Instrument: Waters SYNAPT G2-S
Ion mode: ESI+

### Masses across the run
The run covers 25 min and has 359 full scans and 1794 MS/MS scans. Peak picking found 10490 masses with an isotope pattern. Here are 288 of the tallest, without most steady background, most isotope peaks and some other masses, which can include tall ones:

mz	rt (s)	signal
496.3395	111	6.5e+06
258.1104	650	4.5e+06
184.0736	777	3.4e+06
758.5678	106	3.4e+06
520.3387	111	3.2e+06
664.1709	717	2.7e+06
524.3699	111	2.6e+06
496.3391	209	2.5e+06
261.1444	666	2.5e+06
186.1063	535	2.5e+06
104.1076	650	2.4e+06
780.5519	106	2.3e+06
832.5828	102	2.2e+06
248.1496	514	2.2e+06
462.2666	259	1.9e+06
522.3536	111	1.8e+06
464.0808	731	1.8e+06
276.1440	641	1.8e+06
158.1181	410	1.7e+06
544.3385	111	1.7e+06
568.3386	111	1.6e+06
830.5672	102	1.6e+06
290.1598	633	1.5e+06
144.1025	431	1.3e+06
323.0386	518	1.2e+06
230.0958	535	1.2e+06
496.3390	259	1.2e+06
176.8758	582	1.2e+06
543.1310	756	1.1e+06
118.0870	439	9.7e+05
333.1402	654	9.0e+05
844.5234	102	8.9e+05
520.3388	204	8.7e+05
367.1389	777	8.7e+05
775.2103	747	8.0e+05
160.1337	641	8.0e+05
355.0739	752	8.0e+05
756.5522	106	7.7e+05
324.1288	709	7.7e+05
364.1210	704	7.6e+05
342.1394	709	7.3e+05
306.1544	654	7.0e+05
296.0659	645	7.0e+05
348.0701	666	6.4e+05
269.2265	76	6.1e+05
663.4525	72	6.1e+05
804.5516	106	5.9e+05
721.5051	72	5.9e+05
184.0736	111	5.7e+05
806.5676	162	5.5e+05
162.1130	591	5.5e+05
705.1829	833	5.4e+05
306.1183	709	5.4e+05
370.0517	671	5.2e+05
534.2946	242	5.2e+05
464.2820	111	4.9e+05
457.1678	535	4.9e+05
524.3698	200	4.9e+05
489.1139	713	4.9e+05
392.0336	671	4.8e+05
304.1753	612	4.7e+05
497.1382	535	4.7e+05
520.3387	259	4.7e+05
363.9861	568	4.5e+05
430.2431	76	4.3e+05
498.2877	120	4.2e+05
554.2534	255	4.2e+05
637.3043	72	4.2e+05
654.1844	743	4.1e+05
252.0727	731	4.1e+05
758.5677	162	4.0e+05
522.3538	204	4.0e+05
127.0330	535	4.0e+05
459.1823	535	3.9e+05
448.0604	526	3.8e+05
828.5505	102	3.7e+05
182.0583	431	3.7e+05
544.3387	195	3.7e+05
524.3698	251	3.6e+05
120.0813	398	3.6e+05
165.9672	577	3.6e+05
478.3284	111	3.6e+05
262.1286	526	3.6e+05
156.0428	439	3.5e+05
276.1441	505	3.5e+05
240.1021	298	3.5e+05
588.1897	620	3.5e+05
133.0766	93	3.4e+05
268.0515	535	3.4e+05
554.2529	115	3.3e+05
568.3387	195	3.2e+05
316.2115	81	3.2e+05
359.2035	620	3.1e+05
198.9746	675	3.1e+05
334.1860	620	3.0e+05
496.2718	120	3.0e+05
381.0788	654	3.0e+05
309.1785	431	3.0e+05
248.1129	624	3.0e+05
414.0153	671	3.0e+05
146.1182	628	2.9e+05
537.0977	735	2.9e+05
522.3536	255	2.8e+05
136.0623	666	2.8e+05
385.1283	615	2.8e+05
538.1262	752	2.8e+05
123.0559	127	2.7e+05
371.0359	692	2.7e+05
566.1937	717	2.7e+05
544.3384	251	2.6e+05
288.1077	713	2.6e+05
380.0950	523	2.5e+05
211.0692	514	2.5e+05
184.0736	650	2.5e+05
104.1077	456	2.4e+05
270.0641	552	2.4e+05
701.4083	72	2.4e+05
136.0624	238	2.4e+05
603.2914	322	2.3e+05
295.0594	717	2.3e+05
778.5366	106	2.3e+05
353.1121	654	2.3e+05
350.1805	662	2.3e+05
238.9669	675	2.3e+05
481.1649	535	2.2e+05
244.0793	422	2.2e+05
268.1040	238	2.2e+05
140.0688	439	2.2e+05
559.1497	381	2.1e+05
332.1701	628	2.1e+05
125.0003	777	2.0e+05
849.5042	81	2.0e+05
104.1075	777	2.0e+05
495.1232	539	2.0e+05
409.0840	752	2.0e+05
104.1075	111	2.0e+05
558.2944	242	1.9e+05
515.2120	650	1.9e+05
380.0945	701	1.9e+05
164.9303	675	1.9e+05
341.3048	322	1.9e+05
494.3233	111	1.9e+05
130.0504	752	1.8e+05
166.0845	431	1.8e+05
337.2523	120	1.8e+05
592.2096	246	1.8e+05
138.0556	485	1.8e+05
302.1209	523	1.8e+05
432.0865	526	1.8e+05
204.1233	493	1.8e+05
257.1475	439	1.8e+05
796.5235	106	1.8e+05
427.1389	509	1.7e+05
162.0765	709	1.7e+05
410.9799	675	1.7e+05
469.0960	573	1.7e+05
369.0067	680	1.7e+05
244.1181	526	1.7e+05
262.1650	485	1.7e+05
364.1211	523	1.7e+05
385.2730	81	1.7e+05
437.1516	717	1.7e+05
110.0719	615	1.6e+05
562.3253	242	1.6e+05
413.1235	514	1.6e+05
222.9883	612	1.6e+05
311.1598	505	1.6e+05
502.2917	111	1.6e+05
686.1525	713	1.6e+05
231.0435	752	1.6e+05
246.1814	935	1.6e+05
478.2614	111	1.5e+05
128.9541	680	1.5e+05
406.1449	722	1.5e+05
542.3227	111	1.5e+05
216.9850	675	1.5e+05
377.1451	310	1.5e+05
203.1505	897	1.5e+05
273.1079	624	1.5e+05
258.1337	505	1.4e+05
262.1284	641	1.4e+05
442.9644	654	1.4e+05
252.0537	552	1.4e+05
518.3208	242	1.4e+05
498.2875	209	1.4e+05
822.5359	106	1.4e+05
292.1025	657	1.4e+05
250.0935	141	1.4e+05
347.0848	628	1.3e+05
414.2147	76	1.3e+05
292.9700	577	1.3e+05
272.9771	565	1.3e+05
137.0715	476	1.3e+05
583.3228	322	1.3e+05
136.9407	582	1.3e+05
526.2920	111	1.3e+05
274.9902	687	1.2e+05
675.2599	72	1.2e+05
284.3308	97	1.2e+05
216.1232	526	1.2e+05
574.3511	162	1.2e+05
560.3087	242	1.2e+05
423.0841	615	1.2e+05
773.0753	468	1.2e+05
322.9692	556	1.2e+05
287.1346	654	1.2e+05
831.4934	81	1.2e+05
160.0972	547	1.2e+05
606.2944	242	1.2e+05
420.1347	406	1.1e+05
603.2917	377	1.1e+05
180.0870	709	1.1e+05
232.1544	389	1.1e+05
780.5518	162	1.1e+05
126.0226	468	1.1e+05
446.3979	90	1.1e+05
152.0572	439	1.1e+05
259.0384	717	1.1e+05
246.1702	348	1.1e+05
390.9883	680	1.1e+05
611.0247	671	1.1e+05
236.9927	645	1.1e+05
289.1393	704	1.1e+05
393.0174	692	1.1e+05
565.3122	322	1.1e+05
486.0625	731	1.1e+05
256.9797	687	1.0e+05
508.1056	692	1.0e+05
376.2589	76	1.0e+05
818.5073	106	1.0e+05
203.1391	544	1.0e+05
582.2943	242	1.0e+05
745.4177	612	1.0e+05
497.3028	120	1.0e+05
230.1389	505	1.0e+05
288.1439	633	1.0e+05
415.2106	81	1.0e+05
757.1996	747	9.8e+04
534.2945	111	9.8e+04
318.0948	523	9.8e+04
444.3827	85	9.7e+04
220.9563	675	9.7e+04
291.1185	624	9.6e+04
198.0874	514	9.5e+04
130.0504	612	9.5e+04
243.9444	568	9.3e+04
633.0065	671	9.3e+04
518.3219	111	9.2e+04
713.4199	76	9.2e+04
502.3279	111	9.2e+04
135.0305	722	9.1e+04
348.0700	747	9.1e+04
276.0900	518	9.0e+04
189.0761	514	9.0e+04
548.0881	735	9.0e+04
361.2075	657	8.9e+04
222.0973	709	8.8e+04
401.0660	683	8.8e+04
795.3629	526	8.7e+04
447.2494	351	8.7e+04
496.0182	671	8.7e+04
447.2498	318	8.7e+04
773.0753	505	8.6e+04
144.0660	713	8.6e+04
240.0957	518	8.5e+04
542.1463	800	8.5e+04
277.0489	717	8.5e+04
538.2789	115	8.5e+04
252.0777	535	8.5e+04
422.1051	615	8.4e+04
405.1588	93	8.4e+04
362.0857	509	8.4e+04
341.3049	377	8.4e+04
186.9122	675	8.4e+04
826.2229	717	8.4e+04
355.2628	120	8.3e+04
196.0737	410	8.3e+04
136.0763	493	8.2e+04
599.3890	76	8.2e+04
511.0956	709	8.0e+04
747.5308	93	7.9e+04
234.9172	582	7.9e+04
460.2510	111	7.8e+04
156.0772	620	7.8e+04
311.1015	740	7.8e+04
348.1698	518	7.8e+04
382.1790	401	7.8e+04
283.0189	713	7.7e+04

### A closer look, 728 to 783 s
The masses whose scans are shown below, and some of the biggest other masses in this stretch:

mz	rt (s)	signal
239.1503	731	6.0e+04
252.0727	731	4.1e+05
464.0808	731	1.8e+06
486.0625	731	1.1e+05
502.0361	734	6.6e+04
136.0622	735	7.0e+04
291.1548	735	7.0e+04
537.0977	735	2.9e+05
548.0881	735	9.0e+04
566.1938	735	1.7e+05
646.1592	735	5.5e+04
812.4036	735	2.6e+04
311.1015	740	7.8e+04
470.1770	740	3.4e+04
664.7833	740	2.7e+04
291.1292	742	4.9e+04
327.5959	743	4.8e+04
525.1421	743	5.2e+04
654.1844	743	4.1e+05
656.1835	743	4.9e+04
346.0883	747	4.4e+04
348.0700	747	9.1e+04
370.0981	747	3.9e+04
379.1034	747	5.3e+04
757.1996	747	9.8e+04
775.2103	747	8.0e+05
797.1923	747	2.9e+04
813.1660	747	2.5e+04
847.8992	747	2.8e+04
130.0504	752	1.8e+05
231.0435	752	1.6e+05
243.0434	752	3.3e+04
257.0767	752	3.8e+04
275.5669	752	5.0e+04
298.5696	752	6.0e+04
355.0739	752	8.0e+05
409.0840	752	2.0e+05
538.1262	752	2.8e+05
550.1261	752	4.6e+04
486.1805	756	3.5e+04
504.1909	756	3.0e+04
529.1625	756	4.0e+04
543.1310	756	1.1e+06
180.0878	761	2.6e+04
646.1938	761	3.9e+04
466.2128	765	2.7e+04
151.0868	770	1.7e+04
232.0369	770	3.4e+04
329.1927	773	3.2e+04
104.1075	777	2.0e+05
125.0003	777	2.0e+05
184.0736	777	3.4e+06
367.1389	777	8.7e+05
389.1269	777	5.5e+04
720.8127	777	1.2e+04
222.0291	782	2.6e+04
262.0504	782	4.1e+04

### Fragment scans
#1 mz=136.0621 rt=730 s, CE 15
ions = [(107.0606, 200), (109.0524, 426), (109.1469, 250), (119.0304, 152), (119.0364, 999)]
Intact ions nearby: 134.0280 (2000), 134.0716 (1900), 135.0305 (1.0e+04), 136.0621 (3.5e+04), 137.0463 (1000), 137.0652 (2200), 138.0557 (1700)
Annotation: Ion formula C5H6N5+; adduct and structure open. This scan alone may not settle the call.

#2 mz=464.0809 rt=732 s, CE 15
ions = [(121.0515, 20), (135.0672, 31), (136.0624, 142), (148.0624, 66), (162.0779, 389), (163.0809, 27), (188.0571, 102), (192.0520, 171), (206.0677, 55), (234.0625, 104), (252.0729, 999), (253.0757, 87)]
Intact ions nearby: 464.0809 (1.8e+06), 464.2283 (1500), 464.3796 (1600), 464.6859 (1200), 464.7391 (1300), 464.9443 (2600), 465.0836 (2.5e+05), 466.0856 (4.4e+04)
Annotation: Neutral formula C14H18N5O11P ([M+H]+); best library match 2-[[9-[(2S,3S,4R,5R)-3,4-dihydroxy-5-(phosphonooxymethyl)oxolan-2-yl]purin-6-yl]amino]butanedioic acid, SMILES O=C(O)CC(Nc1ncnc2c1ncn2C1OC(COP(=O)(O)O)C(O)C1O)C(=O)O.
Annotated peaks:
136.0624 = C5H6N5+ protonated adenine
162.0779 = C7H8N5+
188.0571 = C8H6N5O+
192.0520 = C7H6N5O2+
206.0677 = C8H8N5O2+

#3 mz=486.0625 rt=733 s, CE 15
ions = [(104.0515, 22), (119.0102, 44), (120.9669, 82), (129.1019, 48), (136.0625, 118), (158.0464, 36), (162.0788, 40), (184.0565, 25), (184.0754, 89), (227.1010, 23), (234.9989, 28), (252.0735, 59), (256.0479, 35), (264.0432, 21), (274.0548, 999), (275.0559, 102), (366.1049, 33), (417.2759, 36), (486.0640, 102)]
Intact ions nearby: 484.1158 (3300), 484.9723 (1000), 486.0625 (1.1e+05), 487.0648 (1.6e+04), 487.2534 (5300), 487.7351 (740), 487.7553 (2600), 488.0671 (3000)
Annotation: Elutes with scan 2, and the two masses fit one molecule, C14H18N5O11P, as [M+H]+ there and [M+Na]+ here. Going by this scan only: Likely N(6)-(1,2-dicarboxyethyl)-AMP, O=C(O)CC(Nc1ncnc2c1ncn2C1OC(COP(=O)(O)O)C(O)C1O)C(=O)O (C14H18N5O11P, [M+Na]+). Likely class: Purine nucleotides.
Possible structures for C14H18N5O11P [M+Na]+ (probability):
N(6)-(1,2-dicarboxyethyl)-AMP, O=C(O)CC(Nc1ncnc2c1ncn2C1OC(COP(=O)(O)O)C(O)C1O)C(=O)O, p=77%
something else, p=23%
Annotated peaks:
119.0102 = C5H4NaO2+
129.1019 = C6H13N2O+
136.0625 = C5H6N5+ protonated adenine
486.0640 = precursor

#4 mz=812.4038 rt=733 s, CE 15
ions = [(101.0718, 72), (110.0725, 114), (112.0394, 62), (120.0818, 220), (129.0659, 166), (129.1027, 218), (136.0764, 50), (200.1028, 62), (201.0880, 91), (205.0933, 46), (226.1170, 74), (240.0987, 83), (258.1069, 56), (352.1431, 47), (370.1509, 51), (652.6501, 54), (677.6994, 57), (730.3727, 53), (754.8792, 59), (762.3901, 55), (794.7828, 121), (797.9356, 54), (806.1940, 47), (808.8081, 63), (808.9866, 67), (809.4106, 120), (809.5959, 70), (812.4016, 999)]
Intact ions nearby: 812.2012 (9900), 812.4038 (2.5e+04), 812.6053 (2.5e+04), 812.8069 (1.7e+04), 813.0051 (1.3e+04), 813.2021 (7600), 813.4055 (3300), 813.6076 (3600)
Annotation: By mass alone: 136.0764 C8H10NO+, 129.1027 C6H13N2O+, 129.0659 C5H9N2O2+, 120.0818 C8H10N+, 112.0394 C5H6NO2+, 101.0718 C4H9N2O+. Commonly read as 136.0764 (tyrosine immonium), 120.0818 (phenylalanine immonium), though other structures fit. No formula scored well. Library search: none. The spectrum may be mixed.

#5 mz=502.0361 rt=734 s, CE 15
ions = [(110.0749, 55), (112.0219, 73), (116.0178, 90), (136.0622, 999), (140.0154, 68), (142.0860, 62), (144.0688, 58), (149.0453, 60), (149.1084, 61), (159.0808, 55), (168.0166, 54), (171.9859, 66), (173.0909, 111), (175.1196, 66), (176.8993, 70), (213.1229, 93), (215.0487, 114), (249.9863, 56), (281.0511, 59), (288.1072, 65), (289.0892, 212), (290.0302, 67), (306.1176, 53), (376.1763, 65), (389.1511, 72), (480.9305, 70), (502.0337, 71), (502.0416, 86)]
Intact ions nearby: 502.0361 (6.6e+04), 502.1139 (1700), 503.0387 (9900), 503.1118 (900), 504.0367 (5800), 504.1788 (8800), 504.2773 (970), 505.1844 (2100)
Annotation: Best ion formula, uncertain: C14H18KN5O11P+. This ion alone may not settle the call.
Annotated peaks:
136.0622 = C5H6N5+
149.1084 = C9H13N2+
175.1196 = C6H15N4O2+
502.0337 = precursor
502.0416 = precursor

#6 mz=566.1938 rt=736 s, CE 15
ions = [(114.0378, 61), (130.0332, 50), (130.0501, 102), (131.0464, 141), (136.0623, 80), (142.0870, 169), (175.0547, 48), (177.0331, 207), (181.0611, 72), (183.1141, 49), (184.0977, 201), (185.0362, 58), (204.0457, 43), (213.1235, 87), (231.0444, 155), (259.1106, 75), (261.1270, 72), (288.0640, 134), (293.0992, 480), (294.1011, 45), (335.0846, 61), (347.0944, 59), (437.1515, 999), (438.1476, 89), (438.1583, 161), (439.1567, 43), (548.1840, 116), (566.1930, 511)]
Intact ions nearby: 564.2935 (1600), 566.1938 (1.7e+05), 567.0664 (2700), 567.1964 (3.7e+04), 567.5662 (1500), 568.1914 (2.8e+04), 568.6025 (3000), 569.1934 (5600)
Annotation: Losses from the precursor: H2O to 548.1840, C5H7NO3 to 437.1515. By mass alone: 142.0870 C7H12NO2+, 136.0623 C5H6N5+, 130.0501 C5H8NO3+. No formula scored well. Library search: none.

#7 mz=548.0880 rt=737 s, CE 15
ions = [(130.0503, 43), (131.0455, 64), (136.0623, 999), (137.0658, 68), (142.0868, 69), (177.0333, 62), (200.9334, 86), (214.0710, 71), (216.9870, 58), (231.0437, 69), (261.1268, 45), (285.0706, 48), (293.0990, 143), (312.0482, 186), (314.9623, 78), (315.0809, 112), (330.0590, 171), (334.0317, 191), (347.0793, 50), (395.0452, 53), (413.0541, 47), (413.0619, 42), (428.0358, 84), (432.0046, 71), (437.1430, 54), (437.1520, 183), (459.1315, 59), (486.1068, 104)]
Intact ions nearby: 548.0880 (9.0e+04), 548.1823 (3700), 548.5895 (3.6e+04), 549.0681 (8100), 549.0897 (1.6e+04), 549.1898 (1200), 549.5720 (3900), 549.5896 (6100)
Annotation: By mass alone: 142.0868 C7H12NO2+, 136.0623 C5H6N5+. Commonly read as 136.0623 (protonated adenine), though other structures fit. No formula scored well. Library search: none.

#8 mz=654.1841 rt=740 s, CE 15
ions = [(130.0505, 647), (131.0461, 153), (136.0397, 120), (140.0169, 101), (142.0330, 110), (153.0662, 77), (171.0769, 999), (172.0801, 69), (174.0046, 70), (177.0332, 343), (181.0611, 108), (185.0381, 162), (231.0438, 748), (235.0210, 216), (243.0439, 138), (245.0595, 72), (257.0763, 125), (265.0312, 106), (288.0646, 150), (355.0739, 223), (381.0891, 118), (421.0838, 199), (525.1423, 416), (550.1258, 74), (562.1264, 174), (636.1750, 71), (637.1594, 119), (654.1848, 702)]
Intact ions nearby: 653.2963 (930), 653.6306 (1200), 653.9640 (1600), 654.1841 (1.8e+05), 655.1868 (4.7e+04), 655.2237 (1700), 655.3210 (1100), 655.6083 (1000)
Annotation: Best ion formula, uncertain: C22H36N7O12S2+.
Annotated peaks:
130.0505 = C5H8NO3+
131.0461 = C4H7N2O3+
136.0397 = C7H6NO2+
140.0169 = C6H6NOS+
142.0330 = C6H8NOS+
153.0662 = C7H9N2O2+
171.0769 = C7H11N2O3+
181.0611 = C8H9N2O3+
185.0381 = C7H9N2O2S+
550.1258 = C14H28N7O12S2+
636.1750 = C22H34N7O11S2+ loss of H2O
637.1594 = C22H33N6O12S2+ loss of NH3
654.1848 = precursor

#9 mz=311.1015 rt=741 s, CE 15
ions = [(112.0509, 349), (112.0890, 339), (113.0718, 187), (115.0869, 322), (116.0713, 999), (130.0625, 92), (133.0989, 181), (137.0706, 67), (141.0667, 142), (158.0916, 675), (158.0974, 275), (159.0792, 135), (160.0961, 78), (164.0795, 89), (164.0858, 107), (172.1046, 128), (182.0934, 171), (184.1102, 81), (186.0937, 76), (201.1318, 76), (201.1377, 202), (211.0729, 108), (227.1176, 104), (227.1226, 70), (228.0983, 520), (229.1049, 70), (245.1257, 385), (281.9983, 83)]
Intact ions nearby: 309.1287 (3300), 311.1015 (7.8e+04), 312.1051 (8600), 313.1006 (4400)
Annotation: Ion C9H19N4O6S+, likely [M+H]+ of C9H18N4O6S; structure open.
Annotated peaks:
112.0509 = C4H6N3O+
113.0718 = C5H9N2O+
115.0869 = C5H11N2O+
116.0713 = C5H10NO2+
137.0706 = C7H9N2O+
141.0667 = C6H9N2O2+
159.0792 = C9H9N3+•
164.0858 = C5H14N3OS+
182.0934 = C8H12N3O2+
211.0729 = C9H11N2O4+
227.1176 = C6H19N4O3S+ loss of C3O3
228.0983 = C9H14N3O4+
245.1257 = C9H17N4O4+ loss of H2O2S

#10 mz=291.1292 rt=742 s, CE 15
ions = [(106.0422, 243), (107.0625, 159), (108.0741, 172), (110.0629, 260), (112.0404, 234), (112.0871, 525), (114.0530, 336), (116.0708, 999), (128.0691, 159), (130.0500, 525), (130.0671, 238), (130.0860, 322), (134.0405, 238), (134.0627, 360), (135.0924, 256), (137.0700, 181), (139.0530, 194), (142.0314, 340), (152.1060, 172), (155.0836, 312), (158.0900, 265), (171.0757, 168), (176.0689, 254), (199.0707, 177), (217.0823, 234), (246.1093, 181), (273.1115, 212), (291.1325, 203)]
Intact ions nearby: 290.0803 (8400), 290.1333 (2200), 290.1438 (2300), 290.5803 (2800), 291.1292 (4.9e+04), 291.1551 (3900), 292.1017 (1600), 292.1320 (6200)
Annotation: Best ion formula, uncertain: C10H19N4O6+. This scan alone may not settle the call.

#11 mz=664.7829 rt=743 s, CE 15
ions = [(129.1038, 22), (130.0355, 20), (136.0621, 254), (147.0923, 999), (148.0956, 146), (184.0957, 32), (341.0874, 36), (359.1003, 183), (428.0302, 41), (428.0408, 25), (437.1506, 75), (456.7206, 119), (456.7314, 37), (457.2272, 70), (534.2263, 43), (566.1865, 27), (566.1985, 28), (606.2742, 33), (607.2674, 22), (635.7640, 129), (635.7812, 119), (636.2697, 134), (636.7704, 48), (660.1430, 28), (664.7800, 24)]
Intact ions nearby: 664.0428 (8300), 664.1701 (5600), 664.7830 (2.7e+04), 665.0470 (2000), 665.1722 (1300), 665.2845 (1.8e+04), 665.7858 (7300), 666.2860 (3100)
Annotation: Reads as multiply charged ion. This ion alone may not settle the call. The spectrum may be mixed.

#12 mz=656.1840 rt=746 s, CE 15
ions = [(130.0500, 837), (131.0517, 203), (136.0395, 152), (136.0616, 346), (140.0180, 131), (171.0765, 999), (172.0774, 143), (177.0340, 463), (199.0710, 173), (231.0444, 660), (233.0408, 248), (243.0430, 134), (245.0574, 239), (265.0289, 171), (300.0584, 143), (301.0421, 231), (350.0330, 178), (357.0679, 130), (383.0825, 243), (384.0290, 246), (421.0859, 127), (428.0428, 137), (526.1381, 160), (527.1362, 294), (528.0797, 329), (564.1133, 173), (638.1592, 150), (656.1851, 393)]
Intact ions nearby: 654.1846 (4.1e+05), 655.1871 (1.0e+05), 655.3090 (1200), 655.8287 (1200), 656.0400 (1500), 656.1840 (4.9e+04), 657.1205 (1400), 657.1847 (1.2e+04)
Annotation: By mass alone: 171.0765 C7H11N2O3+, 130.0500 C5H8NO3+. No formula scored well. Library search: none.

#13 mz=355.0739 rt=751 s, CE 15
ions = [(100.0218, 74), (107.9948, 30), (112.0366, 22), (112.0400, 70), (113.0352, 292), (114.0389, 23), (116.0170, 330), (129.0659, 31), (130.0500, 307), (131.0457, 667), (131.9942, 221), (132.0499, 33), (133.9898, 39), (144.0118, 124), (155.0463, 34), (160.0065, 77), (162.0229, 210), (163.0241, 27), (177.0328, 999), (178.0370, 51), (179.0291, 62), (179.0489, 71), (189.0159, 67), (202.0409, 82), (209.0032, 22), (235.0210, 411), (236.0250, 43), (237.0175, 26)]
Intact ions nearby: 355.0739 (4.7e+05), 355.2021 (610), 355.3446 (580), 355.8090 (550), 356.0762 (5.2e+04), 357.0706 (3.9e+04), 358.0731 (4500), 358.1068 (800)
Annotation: Tentatively Cys-Gly disulfide, NC(CSSCC(N)C(=O)NCC(=O)O)C(=O)NCC(=O)O or a related isomer (C10H18N4O6S2, [M+H]+).
Possible structures for C10H18N4O6S2 [M+H]+ (probability):
Cys-Gly disulfide, NC(CSSCC(N)C(=O)NCC(=O)O)C(=O)NCC(=O)O, p=40%
something else, p=60%
Annotated peaks:
100.0218 = C4H6NS+
112.0400 = C5H6NO2+
113.0352 = C4H5N2O2+
116.0170 = C4H6NOS+
130.0500 = C5H8NO3+
131.0457 = C4H7N2O3+
144.0118 = C5H6NO2S+
160.0065 = C5H6NO3S+
162.0229 = C5H8NO3S+
177.0328 = C5H9N2O3S+
179.0489 = C5H11N2O3S+
189.0159 = C6H9N2OS2+
235.0210 = C7H11N2O3S2+

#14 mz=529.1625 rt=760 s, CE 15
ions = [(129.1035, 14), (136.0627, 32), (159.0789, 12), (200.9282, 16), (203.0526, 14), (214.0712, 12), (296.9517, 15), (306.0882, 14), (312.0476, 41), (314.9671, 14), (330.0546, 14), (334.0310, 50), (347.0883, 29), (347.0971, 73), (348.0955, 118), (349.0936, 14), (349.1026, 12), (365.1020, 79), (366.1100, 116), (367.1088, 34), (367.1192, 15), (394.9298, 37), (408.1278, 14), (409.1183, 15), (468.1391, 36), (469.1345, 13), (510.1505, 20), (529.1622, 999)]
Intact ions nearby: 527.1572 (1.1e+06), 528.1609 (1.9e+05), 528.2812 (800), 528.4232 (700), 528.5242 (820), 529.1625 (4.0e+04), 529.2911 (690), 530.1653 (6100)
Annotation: Losses from the precursor: C6H12O6 to 349.1026. No formula scored well. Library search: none.

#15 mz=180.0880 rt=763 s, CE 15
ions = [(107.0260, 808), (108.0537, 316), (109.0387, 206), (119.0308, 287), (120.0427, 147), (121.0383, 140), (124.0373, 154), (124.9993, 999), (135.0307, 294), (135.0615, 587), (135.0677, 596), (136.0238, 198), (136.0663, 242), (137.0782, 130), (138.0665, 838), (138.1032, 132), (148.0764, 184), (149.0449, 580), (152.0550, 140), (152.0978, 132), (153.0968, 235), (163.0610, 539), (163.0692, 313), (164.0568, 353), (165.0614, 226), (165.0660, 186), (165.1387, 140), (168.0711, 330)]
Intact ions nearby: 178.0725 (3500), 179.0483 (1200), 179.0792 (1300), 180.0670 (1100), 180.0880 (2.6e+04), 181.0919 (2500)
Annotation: Best ion formula, uncertain: C7H10N5O+. This scan alone may not settle the call. Some main peaks are unassigned, so the spectrum may be mixed.

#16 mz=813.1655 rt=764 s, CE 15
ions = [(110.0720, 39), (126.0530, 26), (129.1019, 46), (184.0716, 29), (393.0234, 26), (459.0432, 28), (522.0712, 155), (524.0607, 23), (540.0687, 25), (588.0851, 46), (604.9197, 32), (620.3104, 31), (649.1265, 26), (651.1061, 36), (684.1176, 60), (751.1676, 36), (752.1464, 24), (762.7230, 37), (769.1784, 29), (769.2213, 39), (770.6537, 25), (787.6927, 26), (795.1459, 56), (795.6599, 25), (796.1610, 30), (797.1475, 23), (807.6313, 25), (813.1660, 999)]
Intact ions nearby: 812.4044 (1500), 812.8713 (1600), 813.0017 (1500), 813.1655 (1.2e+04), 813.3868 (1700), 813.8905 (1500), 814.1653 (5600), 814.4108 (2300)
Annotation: No formula scored well. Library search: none. The spectrum may be mixed.

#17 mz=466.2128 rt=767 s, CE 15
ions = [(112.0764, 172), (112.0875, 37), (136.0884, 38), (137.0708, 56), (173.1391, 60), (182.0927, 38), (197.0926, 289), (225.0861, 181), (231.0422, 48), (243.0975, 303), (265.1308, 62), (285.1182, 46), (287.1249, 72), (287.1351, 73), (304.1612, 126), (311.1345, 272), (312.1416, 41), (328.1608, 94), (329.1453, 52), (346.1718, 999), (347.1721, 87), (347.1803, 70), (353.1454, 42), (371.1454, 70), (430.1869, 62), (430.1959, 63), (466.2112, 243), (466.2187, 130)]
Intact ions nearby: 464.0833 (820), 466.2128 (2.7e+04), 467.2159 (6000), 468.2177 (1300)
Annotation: Losses from the precursor: C6H10O5 to 304.1612. By mass alone: 112.0764 C6H10NO+. No formula scored well. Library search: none.

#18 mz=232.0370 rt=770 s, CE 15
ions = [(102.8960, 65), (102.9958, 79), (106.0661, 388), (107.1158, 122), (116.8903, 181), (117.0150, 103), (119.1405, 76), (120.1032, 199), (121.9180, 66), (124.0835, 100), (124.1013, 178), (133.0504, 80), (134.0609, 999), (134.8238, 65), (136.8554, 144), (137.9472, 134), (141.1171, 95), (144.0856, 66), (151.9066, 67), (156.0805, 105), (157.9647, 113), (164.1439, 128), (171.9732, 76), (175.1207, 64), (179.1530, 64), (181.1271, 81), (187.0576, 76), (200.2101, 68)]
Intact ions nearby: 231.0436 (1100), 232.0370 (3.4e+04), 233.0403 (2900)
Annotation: Best ion formula, uncertain: C8H11NO5P+.
Annotated peaks:
106.0661 = C7H8N+
134.0609 = C8H8NO+ loss of H3PO4
157.9647 = C4HNO4P+ loss of C4H10O

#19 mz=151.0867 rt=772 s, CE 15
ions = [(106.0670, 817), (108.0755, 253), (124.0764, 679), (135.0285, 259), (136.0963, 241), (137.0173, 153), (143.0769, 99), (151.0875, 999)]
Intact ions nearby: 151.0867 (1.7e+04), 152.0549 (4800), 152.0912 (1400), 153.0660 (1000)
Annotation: Best ion formula, uncertain: C8H11N2O+. Some main peaks are unassigned, so the spectrum may be mixed.

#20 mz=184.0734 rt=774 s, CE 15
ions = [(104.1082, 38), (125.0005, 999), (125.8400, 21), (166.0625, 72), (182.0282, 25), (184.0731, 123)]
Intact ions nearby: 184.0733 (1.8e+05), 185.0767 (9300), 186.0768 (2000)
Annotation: Best ion formula, uncertain: C5H15NO4P+. This scan alone may not settle the call.
Annotated peaks:
125.0005 = C2H6O4P+ loss of C3H9N
166.0625 = C5H13NO3P+ loss of H2O
184.0731 = precursor

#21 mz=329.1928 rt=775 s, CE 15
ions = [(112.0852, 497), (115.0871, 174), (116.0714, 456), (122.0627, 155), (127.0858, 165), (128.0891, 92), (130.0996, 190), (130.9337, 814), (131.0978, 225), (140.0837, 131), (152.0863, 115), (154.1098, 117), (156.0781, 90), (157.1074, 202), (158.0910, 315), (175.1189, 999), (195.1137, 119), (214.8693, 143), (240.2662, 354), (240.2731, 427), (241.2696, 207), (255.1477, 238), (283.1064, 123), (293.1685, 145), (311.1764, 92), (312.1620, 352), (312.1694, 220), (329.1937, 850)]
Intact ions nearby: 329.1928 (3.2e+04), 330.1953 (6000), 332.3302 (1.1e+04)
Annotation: By mass alone: 116.0714 C5H10NO2+, 115.0871 C5H11N2O+. No formula scored well. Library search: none.

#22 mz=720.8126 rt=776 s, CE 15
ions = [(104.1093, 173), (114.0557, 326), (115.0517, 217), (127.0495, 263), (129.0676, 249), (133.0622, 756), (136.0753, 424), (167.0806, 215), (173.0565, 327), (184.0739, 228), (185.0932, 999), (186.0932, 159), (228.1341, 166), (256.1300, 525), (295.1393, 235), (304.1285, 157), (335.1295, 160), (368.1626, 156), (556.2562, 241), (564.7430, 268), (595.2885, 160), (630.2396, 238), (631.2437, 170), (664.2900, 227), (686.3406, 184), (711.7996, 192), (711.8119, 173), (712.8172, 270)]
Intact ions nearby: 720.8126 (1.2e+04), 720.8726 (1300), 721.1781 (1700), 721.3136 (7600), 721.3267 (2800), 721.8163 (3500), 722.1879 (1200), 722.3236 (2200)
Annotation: By mass alone: 173.0565 C6H9N2O4+, 114.0557 C5H8NO2+. No formula scored well. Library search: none. The spectrum may be mixed.

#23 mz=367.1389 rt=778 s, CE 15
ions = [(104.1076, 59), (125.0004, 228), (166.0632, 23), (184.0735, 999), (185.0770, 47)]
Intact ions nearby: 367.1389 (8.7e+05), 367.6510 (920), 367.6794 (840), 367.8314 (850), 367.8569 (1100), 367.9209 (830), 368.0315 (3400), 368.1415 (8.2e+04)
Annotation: Likely Phosphocholine, C[N+](C)(C)CCOP(=O)([O-])O (C5H14NO4P, [2M+H]+). This ion alone may not settle the call.
Annotated peaks:
104.1076 = C5H14NO+ choline
125.0004 = C2H6O4P+
184.0735 = C5H15NO4P+ phosphocholine head group

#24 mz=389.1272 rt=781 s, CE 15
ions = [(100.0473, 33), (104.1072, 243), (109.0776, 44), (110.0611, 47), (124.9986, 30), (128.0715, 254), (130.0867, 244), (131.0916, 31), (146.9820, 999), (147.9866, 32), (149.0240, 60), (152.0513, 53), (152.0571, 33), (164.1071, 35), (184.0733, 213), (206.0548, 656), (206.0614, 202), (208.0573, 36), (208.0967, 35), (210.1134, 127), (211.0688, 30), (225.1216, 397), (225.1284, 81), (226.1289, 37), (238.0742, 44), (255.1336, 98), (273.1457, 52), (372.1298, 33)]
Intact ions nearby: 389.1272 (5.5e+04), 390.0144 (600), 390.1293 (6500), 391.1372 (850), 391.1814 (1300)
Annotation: By mass alone: 130.0867 C6H12NO2+, 128.0715 C6H10NO2+, 104.1072 C5H14NO+. Commonly read as 104.1072 (choline), though other structures fit. No formula scored well. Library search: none.

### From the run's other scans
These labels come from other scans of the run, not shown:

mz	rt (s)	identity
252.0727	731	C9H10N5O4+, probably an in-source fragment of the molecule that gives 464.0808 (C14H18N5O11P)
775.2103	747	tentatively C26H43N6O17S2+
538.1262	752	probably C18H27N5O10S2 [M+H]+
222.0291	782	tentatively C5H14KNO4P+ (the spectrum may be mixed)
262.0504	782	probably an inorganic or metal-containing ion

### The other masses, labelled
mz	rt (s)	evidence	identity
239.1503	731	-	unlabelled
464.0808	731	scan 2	putatively 2-[[9-[(2S,3S,4R,5R)-3,4-dihydroxy-5-(phosphonooxymethyl)oxolan-2-yl]purin-6-yl]amino]butanedioic acid, C14H18N5O11P [M+H]+
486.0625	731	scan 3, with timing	likely N(6)-(1,2-dicarboxyethyl)-AMP, C14H18N5O11P [M+Na]+, though it may just be [M+Na]+ of the molecule that gives 464.0808 (C14H18N5O11P)
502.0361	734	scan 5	tentatively C14H18KN5O11P+
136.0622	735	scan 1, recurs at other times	probably C5H6N5+ (perhaps background, or a peak's tail)
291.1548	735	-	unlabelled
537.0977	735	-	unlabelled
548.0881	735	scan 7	unlabelled
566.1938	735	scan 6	unlabelled
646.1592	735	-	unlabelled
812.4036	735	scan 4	unlabelled
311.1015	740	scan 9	probably C9H18N4O6S [M+H]+
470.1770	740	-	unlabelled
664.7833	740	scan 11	probably a multiply charged ion
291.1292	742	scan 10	tentatively C10H19N4O6+
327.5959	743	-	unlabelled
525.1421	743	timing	probably an in-source fragment of the molecule that gives 654.1844 (tentatively C22H36N7O12S2+)
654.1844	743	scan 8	tentatively C22H36N7O12S2+
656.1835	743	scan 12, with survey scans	probably an isotope peak of 654.1844
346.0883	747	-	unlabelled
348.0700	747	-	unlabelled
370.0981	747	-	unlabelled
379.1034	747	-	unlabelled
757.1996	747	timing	probably [M+H-H2O]+ of the molecule that gives 775.2103 (tentatively C26H42N6O17S2)
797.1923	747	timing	probably [M+Na]+ of the molecule that gives 775.2103 (tentatively C26H42N6O17S2)
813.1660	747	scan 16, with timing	probably [M+K]+ of the molecule that gives 775.2103 (tentatively C26H42N6O17S2)
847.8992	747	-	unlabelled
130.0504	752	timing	probably an in-source fragment of the molecule that gives 355.0739 (tentatively Cys-Gly disulfide or an isomer)
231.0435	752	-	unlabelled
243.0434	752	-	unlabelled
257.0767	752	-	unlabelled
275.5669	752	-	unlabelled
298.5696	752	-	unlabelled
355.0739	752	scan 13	tentatively Cys-Gly disulfide or an isomer, C10H18N4O6S2 [M+H]+
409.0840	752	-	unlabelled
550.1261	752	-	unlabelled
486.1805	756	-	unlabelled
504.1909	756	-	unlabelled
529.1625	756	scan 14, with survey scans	probably an isotope peak of 527.1571
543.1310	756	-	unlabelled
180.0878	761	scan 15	tentatively C7H10N5O+ (the spectrum may be mixed)
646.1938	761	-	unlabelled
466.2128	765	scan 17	unlabelled
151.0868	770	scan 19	tentatively C8H11N2O+ (the spectrum may be mixed)
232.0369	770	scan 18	tentatively C8H11NO5P+
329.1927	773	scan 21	unlabelled
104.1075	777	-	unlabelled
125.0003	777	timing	probably an in-source fragment of the molecule that gives 367.1389 (likely Phosphocholine)
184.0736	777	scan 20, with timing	probably [M+H]+ of the molecule that gives 367.1389 (likely Phosphocholine)
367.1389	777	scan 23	likely Phosphocholine, C5H14NO4P [2M+H]+
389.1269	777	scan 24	unlabelled
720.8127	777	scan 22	unlabelled

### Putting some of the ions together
- At 731 s, 2 masses probably come from one molecule, putatively 2-[[9-[(2S,3S,4R,5R)-3,4-dihydroxy-5-(phosphonooxymethyl)oxolan-2-yl]purin-6-yl]amino]butanedioic acid (C14H18N5O11P): 464.0808 [M+H]+ and 252.0727 fragment.
- At 747 s, 4 masses probably come from one molecule, C26H42N6O17S2: 775.2103 [M+H]+, 797.1923 [M+Na]+, 813.1660 [M+K]+ and 757.1996 [M+H-H2O]+.
- At 752 s, 2 masses probably come from one molecule, tentatively Cys-Gly disulfide or an isomer (C10H18N4O6S2): 355.0739 [M+H]+ and 130.0504 fragment.
- At 777 s, 3 masses probably come from one molecule, likely Phosphocholine (C5H14NO4P): 367.1389 [2M+H]+, 184.0736 [M+H]+ and 125.0003 fragment.